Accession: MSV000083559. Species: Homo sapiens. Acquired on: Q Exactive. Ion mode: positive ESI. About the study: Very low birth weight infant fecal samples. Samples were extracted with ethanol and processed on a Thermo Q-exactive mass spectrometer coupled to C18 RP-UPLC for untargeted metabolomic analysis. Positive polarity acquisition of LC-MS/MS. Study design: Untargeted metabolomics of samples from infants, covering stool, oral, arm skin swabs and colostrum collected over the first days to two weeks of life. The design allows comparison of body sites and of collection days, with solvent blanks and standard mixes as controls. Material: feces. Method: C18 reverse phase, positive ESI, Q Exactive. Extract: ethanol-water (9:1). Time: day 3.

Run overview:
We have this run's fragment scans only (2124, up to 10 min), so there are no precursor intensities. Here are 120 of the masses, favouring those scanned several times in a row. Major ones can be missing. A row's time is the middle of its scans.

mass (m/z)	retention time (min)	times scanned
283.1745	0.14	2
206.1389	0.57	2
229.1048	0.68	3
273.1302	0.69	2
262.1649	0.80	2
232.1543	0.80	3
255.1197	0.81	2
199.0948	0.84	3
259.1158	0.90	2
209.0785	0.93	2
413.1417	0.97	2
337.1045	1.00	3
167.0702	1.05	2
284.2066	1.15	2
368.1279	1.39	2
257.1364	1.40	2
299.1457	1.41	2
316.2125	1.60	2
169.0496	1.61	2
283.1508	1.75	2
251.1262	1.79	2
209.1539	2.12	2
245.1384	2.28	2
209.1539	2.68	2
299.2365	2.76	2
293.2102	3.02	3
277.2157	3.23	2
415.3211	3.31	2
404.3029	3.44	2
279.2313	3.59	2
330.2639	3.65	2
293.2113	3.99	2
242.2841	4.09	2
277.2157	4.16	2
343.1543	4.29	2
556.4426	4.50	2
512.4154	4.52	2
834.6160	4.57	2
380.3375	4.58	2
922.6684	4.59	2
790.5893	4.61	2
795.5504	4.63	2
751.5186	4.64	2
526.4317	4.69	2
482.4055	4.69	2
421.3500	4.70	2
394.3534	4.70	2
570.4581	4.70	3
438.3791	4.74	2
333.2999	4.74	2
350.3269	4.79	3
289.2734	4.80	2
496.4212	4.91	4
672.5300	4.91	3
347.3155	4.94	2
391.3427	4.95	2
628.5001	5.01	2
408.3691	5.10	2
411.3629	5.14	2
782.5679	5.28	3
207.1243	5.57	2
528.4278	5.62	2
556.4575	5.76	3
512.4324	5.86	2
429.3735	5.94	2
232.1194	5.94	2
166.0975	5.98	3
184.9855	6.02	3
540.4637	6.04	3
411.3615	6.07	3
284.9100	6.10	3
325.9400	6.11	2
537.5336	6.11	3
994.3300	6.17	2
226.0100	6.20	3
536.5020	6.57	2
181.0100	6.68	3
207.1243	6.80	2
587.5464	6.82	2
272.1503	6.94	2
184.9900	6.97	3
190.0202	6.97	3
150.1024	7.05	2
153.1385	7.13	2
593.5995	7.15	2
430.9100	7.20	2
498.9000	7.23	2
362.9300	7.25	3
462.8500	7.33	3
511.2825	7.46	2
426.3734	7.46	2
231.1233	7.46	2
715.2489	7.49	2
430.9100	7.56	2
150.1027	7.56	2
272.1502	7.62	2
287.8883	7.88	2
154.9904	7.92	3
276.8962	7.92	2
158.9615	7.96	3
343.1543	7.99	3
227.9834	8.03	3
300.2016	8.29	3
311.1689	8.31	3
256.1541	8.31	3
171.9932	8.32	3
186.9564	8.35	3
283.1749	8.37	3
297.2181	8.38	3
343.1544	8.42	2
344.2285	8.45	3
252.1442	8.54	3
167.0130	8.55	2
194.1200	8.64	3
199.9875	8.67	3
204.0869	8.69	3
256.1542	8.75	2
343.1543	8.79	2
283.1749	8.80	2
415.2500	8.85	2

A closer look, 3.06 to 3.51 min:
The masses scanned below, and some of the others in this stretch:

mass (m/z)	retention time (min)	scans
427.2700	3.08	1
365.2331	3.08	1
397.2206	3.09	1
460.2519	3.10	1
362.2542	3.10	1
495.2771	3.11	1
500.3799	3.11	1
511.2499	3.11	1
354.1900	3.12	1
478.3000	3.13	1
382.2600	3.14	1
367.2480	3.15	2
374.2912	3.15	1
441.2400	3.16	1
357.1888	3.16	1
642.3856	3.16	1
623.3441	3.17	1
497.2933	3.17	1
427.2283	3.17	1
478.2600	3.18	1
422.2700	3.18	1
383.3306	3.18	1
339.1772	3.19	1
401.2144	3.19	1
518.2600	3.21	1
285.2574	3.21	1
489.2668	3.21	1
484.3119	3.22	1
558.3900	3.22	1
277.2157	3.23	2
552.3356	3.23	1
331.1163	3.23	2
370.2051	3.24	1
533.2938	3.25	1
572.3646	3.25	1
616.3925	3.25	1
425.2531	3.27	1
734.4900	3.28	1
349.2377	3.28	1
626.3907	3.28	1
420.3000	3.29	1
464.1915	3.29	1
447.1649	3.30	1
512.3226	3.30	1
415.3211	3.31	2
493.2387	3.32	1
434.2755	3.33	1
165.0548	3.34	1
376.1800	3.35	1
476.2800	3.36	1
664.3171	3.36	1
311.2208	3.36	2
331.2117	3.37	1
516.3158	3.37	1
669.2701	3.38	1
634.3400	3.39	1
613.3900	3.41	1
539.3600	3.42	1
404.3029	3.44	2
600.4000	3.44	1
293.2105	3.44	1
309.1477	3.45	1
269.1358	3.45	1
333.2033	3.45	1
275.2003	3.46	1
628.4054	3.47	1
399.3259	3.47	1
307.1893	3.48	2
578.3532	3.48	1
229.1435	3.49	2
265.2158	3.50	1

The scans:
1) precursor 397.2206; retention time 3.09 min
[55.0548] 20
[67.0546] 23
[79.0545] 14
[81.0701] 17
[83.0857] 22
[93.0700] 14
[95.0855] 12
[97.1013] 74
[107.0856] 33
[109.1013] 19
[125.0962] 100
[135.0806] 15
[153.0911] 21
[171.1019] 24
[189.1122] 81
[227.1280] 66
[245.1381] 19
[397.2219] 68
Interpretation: Small ions: 109.1013 C8H13+, 107.0856 C8H11+, 97.1013 C7H13+, 95.0855 C7H11+, 93.0700 C7H9+, 83.0857 C6H11+, 81.0701 C6H9+, 79.0545 C6H7+, 67.0546 C5H7+, 55.0548 C4H7+. Candidate ion formulas, none certain: C21H33O7+ 0.34. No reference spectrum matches.

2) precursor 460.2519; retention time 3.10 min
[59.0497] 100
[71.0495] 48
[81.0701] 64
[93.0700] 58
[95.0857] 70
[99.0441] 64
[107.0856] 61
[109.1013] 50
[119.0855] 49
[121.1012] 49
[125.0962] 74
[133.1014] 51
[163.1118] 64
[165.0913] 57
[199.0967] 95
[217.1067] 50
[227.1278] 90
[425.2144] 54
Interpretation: Tentative composition C22H38NO9+.
Fragment ions: 59.0497: C3H7O+; 71.0495: C4H7O+; 81.0701: C6H9+; 93.0700: C7H9+; 95.0857: C7H11+; 99.0441: C5H7O2+; 107.0856: C8H11+; 109.1013: C8H13+; 119.0855: C9H11+; 121.1012: C9H13+; 125.0962: C8H13O+; 133.1014: C10H13+; 163.1118: C11H15O+; 165.0913: C10H13O2+; 199.0967: C10H15O4+; 217.1067: C10H17O5+; 227.1278: C12H19O4+

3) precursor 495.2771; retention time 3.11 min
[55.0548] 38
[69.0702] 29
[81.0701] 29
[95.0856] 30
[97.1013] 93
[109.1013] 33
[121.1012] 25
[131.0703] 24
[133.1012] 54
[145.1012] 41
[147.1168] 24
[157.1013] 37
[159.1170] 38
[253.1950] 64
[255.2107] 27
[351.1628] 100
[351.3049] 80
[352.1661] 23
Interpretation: Candidate ion formulas, none certain: C27H43O6S+ 0.55. Assuming C27H43O6S+: fragments: 351.3049 C26H39+, 351.1628 C19H27O4S+, 255.2107 C19H27+, 253.1950 C19H25+, 159.1170 C12H15+, 157.1013 C12H13+, 147.1168 C11H15+, 145.1012 C11H13+, 133.1012 C10H13+, 131.0703 C6H11O3+, 121.1012 C9H13+, 109.1013 C8H13+, 97.1013 C7H13+, 95.0856 C7H11+, 81.0701 C6H9+, 69.0702 C5H9+, 55.0548 C4H7+. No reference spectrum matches. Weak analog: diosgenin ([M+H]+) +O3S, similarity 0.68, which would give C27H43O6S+.

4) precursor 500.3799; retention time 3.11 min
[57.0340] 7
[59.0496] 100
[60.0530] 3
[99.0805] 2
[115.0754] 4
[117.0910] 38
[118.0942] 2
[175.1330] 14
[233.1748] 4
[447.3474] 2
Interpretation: [M+NH4]+ of C24H50O9, probably PPG (8), CC(O)COC(C)COC(C)COC(C)COC(C)COC(C)COC(C)COC(C)CO. Class: Organooxygen compounds.
Fragment ions: 57.0340: C3H5O+; 59.0496: C3H7O+; 117.0910: C6H13O2+; 175.1330: C9H19O3+; 233.1748: C12H25O4+
Ranked candidates for C24H50O9 [M+NH4]+: 0.72 PPG (8), CC(O)COC(C)COC(C)COC(C)COC(C)COC(C)COC(C)COC(C)CO; 0.06 CC(O)COC(C)COC(C)COC(C)COCC(C)OCC(C)OCC(C)OCC(C)O; 0.22 other

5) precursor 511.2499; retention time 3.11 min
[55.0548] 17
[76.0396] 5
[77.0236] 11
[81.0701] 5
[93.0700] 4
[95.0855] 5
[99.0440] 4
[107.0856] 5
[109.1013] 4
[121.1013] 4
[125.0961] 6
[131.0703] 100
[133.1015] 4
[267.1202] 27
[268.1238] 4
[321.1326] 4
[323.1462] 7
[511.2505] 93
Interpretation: C24H40NaO10+; most likely C24H40O10 as [M+Na]+. No structure assigned. This scan alone may not settle the call.
Fragment ions: 55.0548: C4H7+; 77.0236: C2H5O3+; 81.0701: C6H9+; 93.0700: C7H9+; 95.0855: C7H11+; 99.0440: C5H7O2+; 107.0856: C8H11+; 109.1013: C8H13+; 125.0961: C8H13O+; 131.0703: C6H11O3+; 133.1015: C10H13+; 267.1202: C12H20NaO5+; 321.1326: C15H22NaO6+; 323.1462: C15H24NaO6+; 511.2505: C24H40NaO10+ precursor

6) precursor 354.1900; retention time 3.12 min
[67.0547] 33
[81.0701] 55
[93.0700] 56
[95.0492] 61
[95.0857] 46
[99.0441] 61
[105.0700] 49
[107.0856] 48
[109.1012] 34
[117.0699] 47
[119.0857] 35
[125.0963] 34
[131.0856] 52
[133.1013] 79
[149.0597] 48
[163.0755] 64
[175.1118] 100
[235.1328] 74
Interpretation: Tentative composition C16H29NNaO6+. This ion alone may not settle the call.
Fragment ions: 67.0547: C5H7+; 81.0701: C6H9+; 93.0700: C7H9+; 95.0492: C6H7O+; 95.0857: C7H11+; 99.0441: C5H7O2+; 105.0700: C8H9+; 107.0856: C8H11+; 109.1012: C8H13+; 117.0699: C9H9+; 119.0857: C9H11+; 125.0963: C8H13O+; 131.0856: C10H11+; 133.1013: C10H13+; 149.0597: C9H9O2+; 163.0755: C10H11O2+; 175.1118: C12H15O+; 235.1328: C14H19O3+

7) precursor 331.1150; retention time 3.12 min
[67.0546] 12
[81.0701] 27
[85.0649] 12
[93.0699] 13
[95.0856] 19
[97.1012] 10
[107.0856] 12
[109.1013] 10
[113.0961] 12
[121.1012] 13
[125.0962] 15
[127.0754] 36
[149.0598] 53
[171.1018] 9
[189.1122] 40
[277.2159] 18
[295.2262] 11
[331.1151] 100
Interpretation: Small ions: 121.1012 C9H13+, 109.1013 C8H13+, 107.0856 C8H11+, 97.1012 C7H13+, 95.0856 C7H11+, 93.0699 C7H9+, 81.0701 C6H9+, 67.0546 C5H7+. Candidate ion formulas, none certain: C13H19N2O8+ 0.10. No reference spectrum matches.

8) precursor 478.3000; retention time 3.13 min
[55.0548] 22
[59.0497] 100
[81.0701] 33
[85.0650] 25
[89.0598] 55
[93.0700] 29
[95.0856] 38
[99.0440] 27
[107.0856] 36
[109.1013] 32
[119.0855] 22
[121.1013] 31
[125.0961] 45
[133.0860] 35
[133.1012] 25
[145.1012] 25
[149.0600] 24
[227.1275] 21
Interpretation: C23H44NO9+; most likely C23H40O9 as [M+NH4]+. No structure assigned.
Fragment ions: 55.0548: C4H7+; 59.0497: C3H7O+; 81.0701: C6H9+; 85.0650: C5H9O+; 89.0598: C4H9O2+; 93.0700: C7H9+; 95.0856: C7H11+; 99.0440: C5H7O2+; 107.0856: C8H11+; 109.1013: C8H13+; 119.0855: C9H11+; 121.1013: C9H13+; 125.0961: C8H13O+; 133.0860: C6H13O3+; 133.1012: C10H13+; 145.1012: C11H13+; 149.0600: C9H9O2+; 227.1275: C12H19O4+

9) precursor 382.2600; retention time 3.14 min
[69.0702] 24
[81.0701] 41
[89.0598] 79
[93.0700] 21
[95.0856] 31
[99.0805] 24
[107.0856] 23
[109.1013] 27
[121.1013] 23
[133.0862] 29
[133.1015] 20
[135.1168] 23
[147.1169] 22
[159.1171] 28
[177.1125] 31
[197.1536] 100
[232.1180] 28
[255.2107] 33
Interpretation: Tentatively the lipid CAR 14:3;O (C21H35NO5, [M+H]+). This scan alone may not settle the call.
Fragment ions: 69.0702: C5H9+; 81.0701: C6H9+; 93.0700: C7H9+; 95.0856: C7H11+; 99.0805: C6H11O+; 107.0856: C8H11+; 109.1013: C8H13+; 121.1013: C9H13+; 133.1015: C10H13+; 135.1168: C10H15+; 147.1169: C11H15+; 159.1171: C12H15+; 197.1536: C12H21O2+; 232.1180: C10H18NO5+; 255.2107: C19H27+

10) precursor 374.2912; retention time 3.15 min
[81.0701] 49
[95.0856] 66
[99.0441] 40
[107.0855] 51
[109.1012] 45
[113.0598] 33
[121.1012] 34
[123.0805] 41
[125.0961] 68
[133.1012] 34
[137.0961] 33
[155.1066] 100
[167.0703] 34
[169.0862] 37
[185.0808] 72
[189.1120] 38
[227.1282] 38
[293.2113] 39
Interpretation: Tentative composition C20H40NO5+.
Fragment ions: 81.0701: C6H9+; 95.0856: C7H11+; 99.0441: C5H7O2+; 107.0855: C8H11+; 109.1012: C8H13+; 113.0598: C6H9O2+; 121.1012: C9H13+; 123.0805: C8H11O+; 125.0961: C8H13O+; 133.1012: C10H13+; 137.0961: C9H13O+; 155.1066: C9H15O2+; 167.0703: C9H11O3+; 169.0862: C9H13O3+; 185.0808: C9H13O4+; 189.1120: C9H17O4+; 293.2113: C18H29O3+

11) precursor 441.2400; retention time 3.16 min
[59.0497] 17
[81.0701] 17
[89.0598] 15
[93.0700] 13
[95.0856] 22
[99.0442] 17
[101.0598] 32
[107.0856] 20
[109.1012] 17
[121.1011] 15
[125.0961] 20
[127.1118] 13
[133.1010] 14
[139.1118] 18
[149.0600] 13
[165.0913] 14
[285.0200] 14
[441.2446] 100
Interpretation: Small ions: 133.1010 C10H13+, 121.1011 C9H13+, 109.1012 C8H13+, 107.0856 C8H11+, 95.0856 C7H11+, 93.0700 C7H9+, 89.0598 C4H9O2+, 81.0701 C6H9+, 59.0497 C3H7O+. Often a marker: 89.0598 (polyethylene glycol unit); isomers are possible. Candidate ion formulas, none certain: C23H38O6P+ 0.27. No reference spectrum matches.

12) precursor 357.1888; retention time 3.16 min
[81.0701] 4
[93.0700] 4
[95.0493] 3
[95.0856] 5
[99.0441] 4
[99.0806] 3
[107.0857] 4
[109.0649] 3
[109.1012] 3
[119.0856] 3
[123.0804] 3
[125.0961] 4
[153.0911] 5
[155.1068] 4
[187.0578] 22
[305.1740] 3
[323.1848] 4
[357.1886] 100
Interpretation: C16H30NaO7+; most likely C16H30O7 as [M+Na]+. No structure assigned.
Fragment ions: 81.0701: C6H9+; 93.0700: C7H9+; 95.0493: C6H7O+; 95.0856: C7H11+; 99.0441: C5H7O2+; 99.0806: C6H11O+; 107.0857: C8H11+; 109.0649: C7H9O+; 109.1012: C8H13+; 119.0856: C9H11+; 123.0804: C8H11O+; 125.0961: C8H13O+; 153.0911: C9H13O2+; 155.1068: C9H15O2+; 187.0578: C6H12NaO5+; 357.1886: C16H30NaO7+ precursor

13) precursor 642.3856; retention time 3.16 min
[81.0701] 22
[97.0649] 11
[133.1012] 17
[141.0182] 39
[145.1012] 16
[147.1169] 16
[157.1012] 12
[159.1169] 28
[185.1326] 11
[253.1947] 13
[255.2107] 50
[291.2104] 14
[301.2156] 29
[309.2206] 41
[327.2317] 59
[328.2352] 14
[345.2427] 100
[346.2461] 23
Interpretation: Small ions: 159.1169 C12H15+, 157.1012 C12H13+, 147.1169 C11H15+, 145.1012 C11H13+, 133.1012 C10H13+, 81.0701 C6H9+. Candidate ion formulas, none certain: C33H56NO11+ 0.31. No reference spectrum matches.

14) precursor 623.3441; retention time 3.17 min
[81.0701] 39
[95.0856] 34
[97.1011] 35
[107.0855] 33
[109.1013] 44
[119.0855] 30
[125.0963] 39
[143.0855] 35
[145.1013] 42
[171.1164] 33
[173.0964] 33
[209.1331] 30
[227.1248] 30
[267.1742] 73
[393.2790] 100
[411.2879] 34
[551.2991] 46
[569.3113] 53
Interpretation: Tentative composition C33H51O11+. Class: Steroids and steroid derivatives.
Fragment ions: 81.0701: C6H9+; 95.0856: C7H11+; 97.1011: C7H13+; 107.0855: C8H11+; 109.1013: C8H13+; 119.0855: C9H11+; 125.0963: C8H13O+; 143.0855: C11H11+; 145.1013: C11H13+; 171.1164: C13H15+; 173.0964: C12H13O+; 209.1331: C16H17+; 267.1742: C19H23O+; 393.2790: C27H37O2+; 411.2879: C27H39O3+; 551.2991: C33H43O7+; 569.3113: C33H45O8+ loss of 3 H2O

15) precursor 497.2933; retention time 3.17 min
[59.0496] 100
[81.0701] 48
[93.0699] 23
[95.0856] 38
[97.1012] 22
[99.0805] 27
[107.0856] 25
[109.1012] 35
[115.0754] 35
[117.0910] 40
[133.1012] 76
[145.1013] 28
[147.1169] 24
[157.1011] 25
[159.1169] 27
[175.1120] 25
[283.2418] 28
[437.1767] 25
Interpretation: Small ions: 159.1169 C12H15+, 157.1011 C12H13+, 147.1169 C11H15+, 145.1013 C11H13+, 133.1012 C10H13+, 109.1012 C8H13+, 107.0856 C8H11+, 97.1012 C7H13+, 95.0856 C7H11+, 93.0699 C7H9+, 81.0701 C6H9+, 59.0496 C3H7O+. Candidate ion formulas, none certain: C27H45O6S+ 0.20. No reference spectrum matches.

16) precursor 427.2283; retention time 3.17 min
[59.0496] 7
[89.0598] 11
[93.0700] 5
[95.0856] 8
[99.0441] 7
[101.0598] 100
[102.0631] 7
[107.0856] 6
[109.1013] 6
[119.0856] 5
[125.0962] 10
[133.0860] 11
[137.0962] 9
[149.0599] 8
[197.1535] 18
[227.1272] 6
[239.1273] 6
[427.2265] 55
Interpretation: Small ions: 119.0856 C9H11+, 109.1013 C8H13+, 107.0856 C8H11+, 95.0856 C7H11+, 93.0700 C7H9+, 89.0598 C4H9O2+, 59.0496 C3H7O+. Candidate ion formulas, none certain: C17H35N2O10+ 0.16. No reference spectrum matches.

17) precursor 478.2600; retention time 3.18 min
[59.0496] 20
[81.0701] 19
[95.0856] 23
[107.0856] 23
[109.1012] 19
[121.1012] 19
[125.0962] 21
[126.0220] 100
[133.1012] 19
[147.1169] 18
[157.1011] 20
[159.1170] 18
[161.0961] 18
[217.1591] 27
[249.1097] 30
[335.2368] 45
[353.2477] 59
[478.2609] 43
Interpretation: C26H40NO5S+; most likely C26H39NO5S as [M+H]+. No structure assigned. Class: Steroids and steroid derivatives.
Fragment ions: 59.0496: C3H7O+; 81.0701: C6H9+; 95.0856: C7H11+; 107.0856: C8H11+; 109.1012: C8H13+; 121.1012: C9H13+; 125.0962: C8H13O+; 126.0220: C2H8NO3S+; 133.1012: C10H13+; 147.1169: C11H15+; 157.1011: C12H13+; 159.1170: C12H15+; 161.0961: C11H13O+; 217.1591: C15H21O+; 335.2368: C24H31O+; 353.2477: C24H33O2+; 478.2609: C26H40NO5S+ precursor
Ranked candidates: 0.16 CC(CCC(=O)NCCS(=O)(=O)O)C1CCC2C3C=CC4=CC(=O)CCC4(C)C3CCC12C as [M+H]+ (in silico); 0.05 CC(CCC(=O)NCCS(=O)(=O)O)C1CCC2C3C(O)CC4=CC(=O)CCC4(C)C3CCC12C as [M+H-H2O]+; 0.79 other

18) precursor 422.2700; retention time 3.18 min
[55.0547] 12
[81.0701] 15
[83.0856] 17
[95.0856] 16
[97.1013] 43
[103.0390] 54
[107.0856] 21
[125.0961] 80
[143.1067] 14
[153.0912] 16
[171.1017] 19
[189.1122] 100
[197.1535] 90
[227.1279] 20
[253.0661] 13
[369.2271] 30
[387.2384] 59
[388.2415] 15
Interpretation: Small ions: 107.0856 C8H11+, 103.0390 C4H7O3+, 97.1013 C7H13+, 95.0856 C7H11+, 83.0856 C6H11+, 81.0701 C6H9+, 55.0547 C4H7+. Formula: undetermined. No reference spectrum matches.

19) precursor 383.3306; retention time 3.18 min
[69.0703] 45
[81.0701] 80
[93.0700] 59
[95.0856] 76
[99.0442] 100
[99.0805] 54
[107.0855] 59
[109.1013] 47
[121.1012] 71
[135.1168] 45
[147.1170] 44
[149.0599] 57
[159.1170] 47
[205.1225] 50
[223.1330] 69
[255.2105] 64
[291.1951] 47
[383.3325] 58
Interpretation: Tentative composition C27H43O+.
Fragment ions: 69.0703: C5H9+; 81.0701: C6H9+; 93.0700: C7H9+; 95.0856: C7H11+; 99.0805: C6H11O+; 107.0855: C8H11+; 109.1013: C8H13+; 121.1012: C9H13+; 135.1168: C10H15+; 147.1170: C11H15+; 159.1170: C12H15+; 255.2105: C19H27+; 383.3325: C27H43O+ precursor
Ranked candidates: 0.17 alfacalcidol, C=C1C(=CC=C2CCCC3(C)C2CCC3C(C)CCCC(C)C)CC(O)CC1O as [M+H-H2O]+; 0.08 7alpha,25-dihydroxycholesterol, CC(CCCC(C)(C)O)C1CCC2C3C(O)C=C4CC(O)CCC4(C)C3CCC12C as [M+H-2H2O]+; 0.07 25-Dehydrovitamin D3, C=C(C)CCCC(C)C1CCC2C(=CC=C3CC(O)CCC3=C)CCCC21C as [M+H]+; 0.03 CC(C)=CC=CC(C)C1CCC2C3CC=C4CCCC(O)C4(C)C3CCC12C as [M+H]+; 0.65 other

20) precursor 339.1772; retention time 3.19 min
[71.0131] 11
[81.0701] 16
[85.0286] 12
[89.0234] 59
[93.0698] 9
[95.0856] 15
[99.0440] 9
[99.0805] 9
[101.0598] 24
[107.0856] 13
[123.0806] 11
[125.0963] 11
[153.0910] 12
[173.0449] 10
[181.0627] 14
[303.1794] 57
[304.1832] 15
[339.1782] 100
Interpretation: C16H28NaO6+; most likely C16H28O6 as [M+Na]+. No structure assigned. This ion alone may not settle the call.
Fragment ions: 71.0131: C3H3O2+; 81.0701: C6H9+; 85.0286: C4H5O2+; 89.0234: C3H5O3+; 93.0698: C7H9+; 95.0856: C7H11+; 99.0440: C5H7O2+; 99.0805: C6H11O+; 101.0598: C5H9O2+; 107.0856: C8H11+; 123.0806: C8H11O+; 125.0963: C8H13O+; 153.0910: C9H13O2+; 173.0449: C7H9O5+; 339.1782: C16H28NaO6+ precursor

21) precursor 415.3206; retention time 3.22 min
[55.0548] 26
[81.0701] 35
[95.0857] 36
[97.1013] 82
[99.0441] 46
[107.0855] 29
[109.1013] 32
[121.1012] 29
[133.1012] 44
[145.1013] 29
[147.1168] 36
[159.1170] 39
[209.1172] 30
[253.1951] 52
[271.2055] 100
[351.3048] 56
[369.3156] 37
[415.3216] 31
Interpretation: Composition C27H43O3+; not identified further.
Fragment ions: 55.0548: C4H7+; 81.0701: C6H9+; 95.0857: C7H11+; 97.1013: C7H13+; 99.0441: C5H7O2+; 107.0855: C8H11+; 109.1013: C8H13+; 121.1012: C9H13+; 133.1012: C10H13+; 145.1013: C11H13+; 147.1168: C11H15+; 159.1170: C12H15+; 209.1172: C12H17O3+; 253.1951: C19H25+; 271.2055: C19H27O+; 351.3048: C26H39+ loss of CH2O2 + H2O; 369.3156: C26H41O+ loss of CH2O2; 415.3216: C27H43O3+ precursor

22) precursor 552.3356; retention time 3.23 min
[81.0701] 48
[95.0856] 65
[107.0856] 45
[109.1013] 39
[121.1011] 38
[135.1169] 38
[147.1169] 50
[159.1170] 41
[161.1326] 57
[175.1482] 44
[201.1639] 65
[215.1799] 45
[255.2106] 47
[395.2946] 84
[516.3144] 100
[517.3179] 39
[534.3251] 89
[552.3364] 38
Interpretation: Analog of Cys-UDCA (CC(CCC(=O)NC(CS)C(=O)O)C1CCC2C3C(O)CC4CC(O)CCC4(C)C3CCC12C); mass difference +56.0262, +C3H4O. That gives C30H49NO6S ([M+H]+). Treat the relationship as a lead only.
Fragment ions: 81.0701: C6H9+; 95.0856: C7H11+; 107.0856: C8H11+; 109.1013: C8H13+; 121.1011: C9H13+; 135.1169: C10H15+; 147.1169: C11H15+; 159.1170: C12H15+; 161.1326: C12H17+; 175.1482: C13H19+; 201.1639: C15H21+; 215.1799: C16H23+; 255.2106: C19H27+; 395.2946: C27H39O2+; 516.3144: C30H46NO4S+ loss of 2 H2O; 552.3364: C30H50NO6S+ precursor

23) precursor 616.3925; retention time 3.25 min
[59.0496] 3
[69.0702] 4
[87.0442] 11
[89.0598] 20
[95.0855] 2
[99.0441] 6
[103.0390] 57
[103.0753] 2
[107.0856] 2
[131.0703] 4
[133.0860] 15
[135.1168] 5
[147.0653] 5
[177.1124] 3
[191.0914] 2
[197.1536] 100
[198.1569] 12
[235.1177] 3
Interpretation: C28H58NO13+; most likely C28H54O13 as [M+NH4]+. No structure assigned.
Fragment ions: 87.0442: C4H7O2+; 89.0598: C4H9O2+; 99.0441: C5H7O2+; 103.0390: C4H7O3+; 131.0703: C6H11O3+; 133.0860: C6H13O3+; 135.1168: C10H15+; 147.0653: C6H11O4+; 197.1536: C12H21O2+

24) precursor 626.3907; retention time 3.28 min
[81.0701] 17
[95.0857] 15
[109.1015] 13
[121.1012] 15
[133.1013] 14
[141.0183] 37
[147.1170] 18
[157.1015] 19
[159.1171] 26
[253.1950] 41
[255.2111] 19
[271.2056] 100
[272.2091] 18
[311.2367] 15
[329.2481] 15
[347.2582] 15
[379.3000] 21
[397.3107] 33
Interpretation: C33H56NO10+; most likely C33H52O10 as [M+NH4]+. No structure assigned. Class: Steroids and steroid derivatives.
Fragment ions: 81.0701: C6H9+; 95.0857: C7H11+; 109.1015: C8H13+; 121.1012: C9H13+; 133.1013: C10H13+; 141.0183: C6H5O4+; 147.1170: C11H15+; 157.1015: C12H13+; 159.1171: C12H15+; 253.1950: C19H25+; 255.2111: C19H27+; 271.2056: C19H27O+; 311.2367: C22H31O+; 329.2481: C22H33O2+; 347.2582: C22H35O3+; 397.3107: C27H41O2+

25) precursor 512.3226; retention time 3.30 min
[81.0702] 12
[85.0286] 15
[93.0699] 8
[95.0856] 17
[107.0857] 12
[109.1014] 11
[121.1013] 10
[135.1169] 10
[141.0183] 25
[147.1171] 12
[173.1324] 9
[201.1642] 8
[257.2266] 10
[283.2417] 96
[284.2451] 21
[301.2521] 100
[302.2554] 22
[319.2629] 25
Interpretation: C27H46NO8+; most likely C27H42O8 as [M+NH4]+. No structure assigned.
Fragment ions: 81.0702: C6H9+; 85.0286: C4H5O2+; 93.0699: C7H9+; 95.0856: C7H11+; 107.0857: C8H11+; 109.1014: C8H13+; 121.1013: C9H13+; 135.1169: C10H15+; 141.0183: C6H5O4+; 147.1171: C11H15+; 173.1324: C13H17+; 201.1642: C15H21+; 257.2266: C19H29+; 283.2417: C21H31+; 301.2521: C21H33O+; 319.2629: C21H35O2+
Ranked candidates for C27H42O8 [M+NH4]+: 0.19 CC(=O)C1CCC2C3CCC4CC(OC5OC(C(=O)O)C(O)C(O)C5O)CCC4(C)C3CCC12C (in silico); 0.81 other

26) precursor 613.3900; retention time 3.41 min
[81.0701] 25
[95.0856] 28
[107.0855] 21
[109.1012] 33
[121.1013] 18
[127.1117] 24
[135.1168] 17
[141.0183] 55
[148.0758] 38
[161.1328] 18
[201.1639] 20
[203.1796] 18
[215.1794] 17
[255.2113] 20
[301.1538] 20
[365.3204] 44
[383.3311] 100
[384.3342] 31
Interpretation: C33H57O10+; most likely C33H56O10 as [M+H]+. No structure assigned. Class: Steroids and steroid derivatives.
Fragment ions: 81.0701: C6H9+; 95.0856: C7H11+; 107.0855: C8H11+; 109.1012: C8H13+; 121.1013: C9H13+; 127.1117: C8H15O+; 135.1168: C10H15+; 141.0183: C6H5O4+; 161.1328: C12H17+; 201.1639: C15H21+; 203.1796: C15H23+; 215.1794: C16H23+; 255.2113: C19H27+; 383.3311: C27H43O+

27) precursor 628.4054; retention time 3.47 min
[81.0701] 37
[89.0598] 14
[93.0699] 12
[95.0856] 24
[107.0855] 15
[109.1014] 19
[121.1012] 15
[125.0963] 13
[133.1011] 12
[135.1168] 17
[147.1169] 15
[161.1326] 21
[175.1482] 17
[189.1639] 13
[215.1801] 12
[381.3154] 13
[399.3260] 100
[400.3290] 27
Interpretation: C33H58NO10+; most likely C33H54O10 as [M+NH4]+. No structure assigned. Class: Steroids and steroid derivatives.
Fragment ions: 81.0701: C6H9+; 89.0598: C4H9O2+; 93.0699: C7H9+; 95.0856: C7H11+; 107.0855: C8H11+; 109.1014: C8H13+; 121.1012: C9H13+; 125.0963: C8H13O+; 133.1011: C10H13+; 135.1168: C10H15+; 147.1169: C11H15+; 161.1326: C12H17+; 175.1482: C13H19+; 189.1639: C14H21+; 215.1801: C16H23+; 399.3260: C27H43O2+

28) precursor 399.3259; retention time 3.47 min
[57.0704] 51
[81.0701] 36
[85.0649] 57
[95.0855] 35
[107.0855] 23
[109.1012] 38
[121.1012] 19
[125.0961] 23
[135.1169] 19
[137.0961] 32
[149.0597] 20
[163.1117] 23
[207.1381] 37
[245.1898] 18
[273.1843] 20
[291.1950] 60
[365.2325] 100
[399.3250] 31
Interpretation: Tentative composition C27H43O2+.
Fragment ions: 57.0704: C4H9+; 81.0701: C6H9+; 85.0649: C5H9O+; 95.0855: C7H11+; 107.0855: C8H11+; 109.1012: C8H13+; 121.1012: C9H13+; 125.0961: C8H13O+; 135.1169: C10H15+; 137.0961: C9H13O+; 149.0597: C9H9O2+; 163.1117: C11H15O+; 207.1381: C13H19O2+; 245.1898: C17H25O+; 273.1843: C18H25O2+; 399.3250: C27H43O2+ precursor
Ranked candidates for C27H44O3 [M+H-H2O]+: 0.25 Calcitriol, C=C1C(=CC=C2CCCC3(C)C2CCC3C(C)CCCC(C)(C)O)CC(O)CC1O; 0.05 Secalciferol, C=C1CCC(O)CC1=CC=C1CCCC2(C)C1CCC2C(C)CCC(O)C(C)(C)O; 0.70 other

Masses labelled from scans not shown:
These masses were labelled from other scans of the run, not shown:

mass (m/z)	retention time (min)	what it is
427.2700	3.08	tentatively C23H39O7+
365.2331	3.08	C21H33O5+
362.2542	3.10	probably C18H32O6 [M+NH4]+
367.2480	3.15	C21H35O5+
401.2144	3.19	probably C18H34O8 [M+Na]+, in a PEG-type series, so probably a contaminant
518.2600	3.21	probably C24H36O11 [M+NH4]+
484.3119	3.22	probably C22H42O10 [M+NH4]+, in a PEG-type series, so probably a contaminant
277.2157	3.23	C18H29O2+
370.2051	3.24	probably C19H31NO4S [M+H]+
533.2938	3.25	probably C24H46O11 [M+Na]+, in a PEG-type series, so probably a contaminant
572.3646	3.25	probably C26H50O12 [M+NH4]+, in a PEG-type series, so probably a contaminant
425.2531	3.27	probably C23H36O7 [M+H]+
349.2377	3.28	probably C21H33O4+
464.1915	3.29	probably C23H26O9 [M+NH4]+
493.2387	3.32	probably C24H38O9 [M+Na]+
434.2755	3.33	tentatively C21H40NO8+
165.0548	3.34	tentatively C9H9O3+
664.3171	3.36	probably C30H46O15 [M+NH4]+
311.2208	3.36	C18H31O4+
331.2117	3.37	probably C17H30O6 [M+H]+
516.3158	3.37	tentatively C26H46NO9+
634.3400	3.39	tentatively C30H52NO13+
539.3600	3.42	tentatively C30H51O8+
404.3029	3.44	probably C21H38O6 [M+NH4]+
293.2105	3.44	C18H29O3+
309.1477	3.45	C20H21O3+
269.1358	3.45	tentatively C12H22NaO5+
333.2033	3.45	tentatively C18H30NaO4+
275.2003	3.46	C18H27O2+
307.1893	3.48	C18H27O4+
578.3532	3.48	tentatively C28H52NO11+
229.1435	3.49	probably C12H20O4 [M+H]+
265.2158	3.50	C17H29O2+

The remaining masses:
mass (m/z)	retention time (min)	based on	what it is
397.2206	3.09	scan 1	unassigned
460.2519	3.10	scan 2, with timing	tentatively C22H38NO9+, though it may just be [M+H-H2O]+ of the molecule that gives 478.2600 (C26H39NO5S)
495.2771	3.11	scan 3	unassigned
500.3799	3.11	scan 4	likely PPG (8), C24H50O9 [M+NH4]+, usually a lab contaminant
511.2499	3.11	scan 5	probably C24H40O10 [M+Na]+
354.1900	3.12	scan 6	tentatively C16H29NNaO6+
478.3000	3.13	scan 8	probably C23H40O9 [M+NH4]+
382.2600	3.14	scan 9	tentatively CAR 14:3;O, C21H35NO5 [M+H]+
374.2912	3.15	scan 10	tentatively C20H40NO5+
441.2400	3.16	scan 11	unassigned
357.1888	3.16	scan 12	probably C16H30O7 [M+Na]+, in a PEG-type series, so probably a contaminant
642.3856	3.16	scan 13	unassigned
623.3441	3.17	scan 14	tentatively C33H51O11+
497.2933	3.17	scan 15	unassigned
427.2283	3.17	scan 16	unassigned
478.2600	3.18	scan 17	probably C26H39NO5S [M+H]+
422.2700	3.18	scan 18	unassigned
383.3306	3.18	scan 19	tentatively C27H43O+
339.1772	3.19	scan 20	probably C16H28O6 [M+Na]+
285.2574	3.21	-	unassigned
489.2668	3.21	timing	probably [M+Na]+ of the molecule that gives 484.3119 (C22H42O10), in a PEG-type series, so probably a contaminant
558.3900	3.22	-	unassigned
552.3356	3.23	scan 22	probably C30H49NO6S [M+H]+
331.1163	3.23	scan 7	unassigned
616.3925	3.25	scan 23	probably C28H54O13 [M+NH4]+, in a PEG-type series, so probably a contaminant
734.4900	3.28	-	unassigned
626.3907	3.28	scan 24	probably C33H52O10 [M+NH4]+
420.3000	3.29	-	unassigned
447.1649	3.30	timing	probably [M+H]+ of the molecule that gives 464.1915 (C23H26O9)
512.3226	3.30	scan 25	probably C27H42O8 [M+NH4]+
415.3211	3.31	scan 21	C27H43O3+
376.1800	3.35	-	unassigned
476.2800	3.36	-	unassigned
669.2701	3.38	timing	probably [M+Na]+ of the molecule that gives 664.3171 (C30H46O15)
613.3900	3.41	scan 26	probably C33H56O10 [M+H]+
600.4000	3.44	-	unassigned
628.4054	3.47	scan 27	probably C33H54O10 [M+NH4]+
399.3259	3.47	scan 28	tentatively C27H43O2+

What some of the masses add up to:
- At 3.22 min, 2 masses probably come from one molecule, C22H42O10, in a PEG-type series, so probably a contaminant: 484.3119 [M+NH4]+ and 489.2668 [M+Na]+.
- At 3.29 min, 2 masses probably come from one molecule, C23H26O9: 464.1915 [M+NH4]+ and 447.1649 [M+H]+.
- At 3.36 min, 2 masses probably come from one molecule, C30H46O15: 664.3171 [M+NH4]+ and 669.2701 [M+Na]+.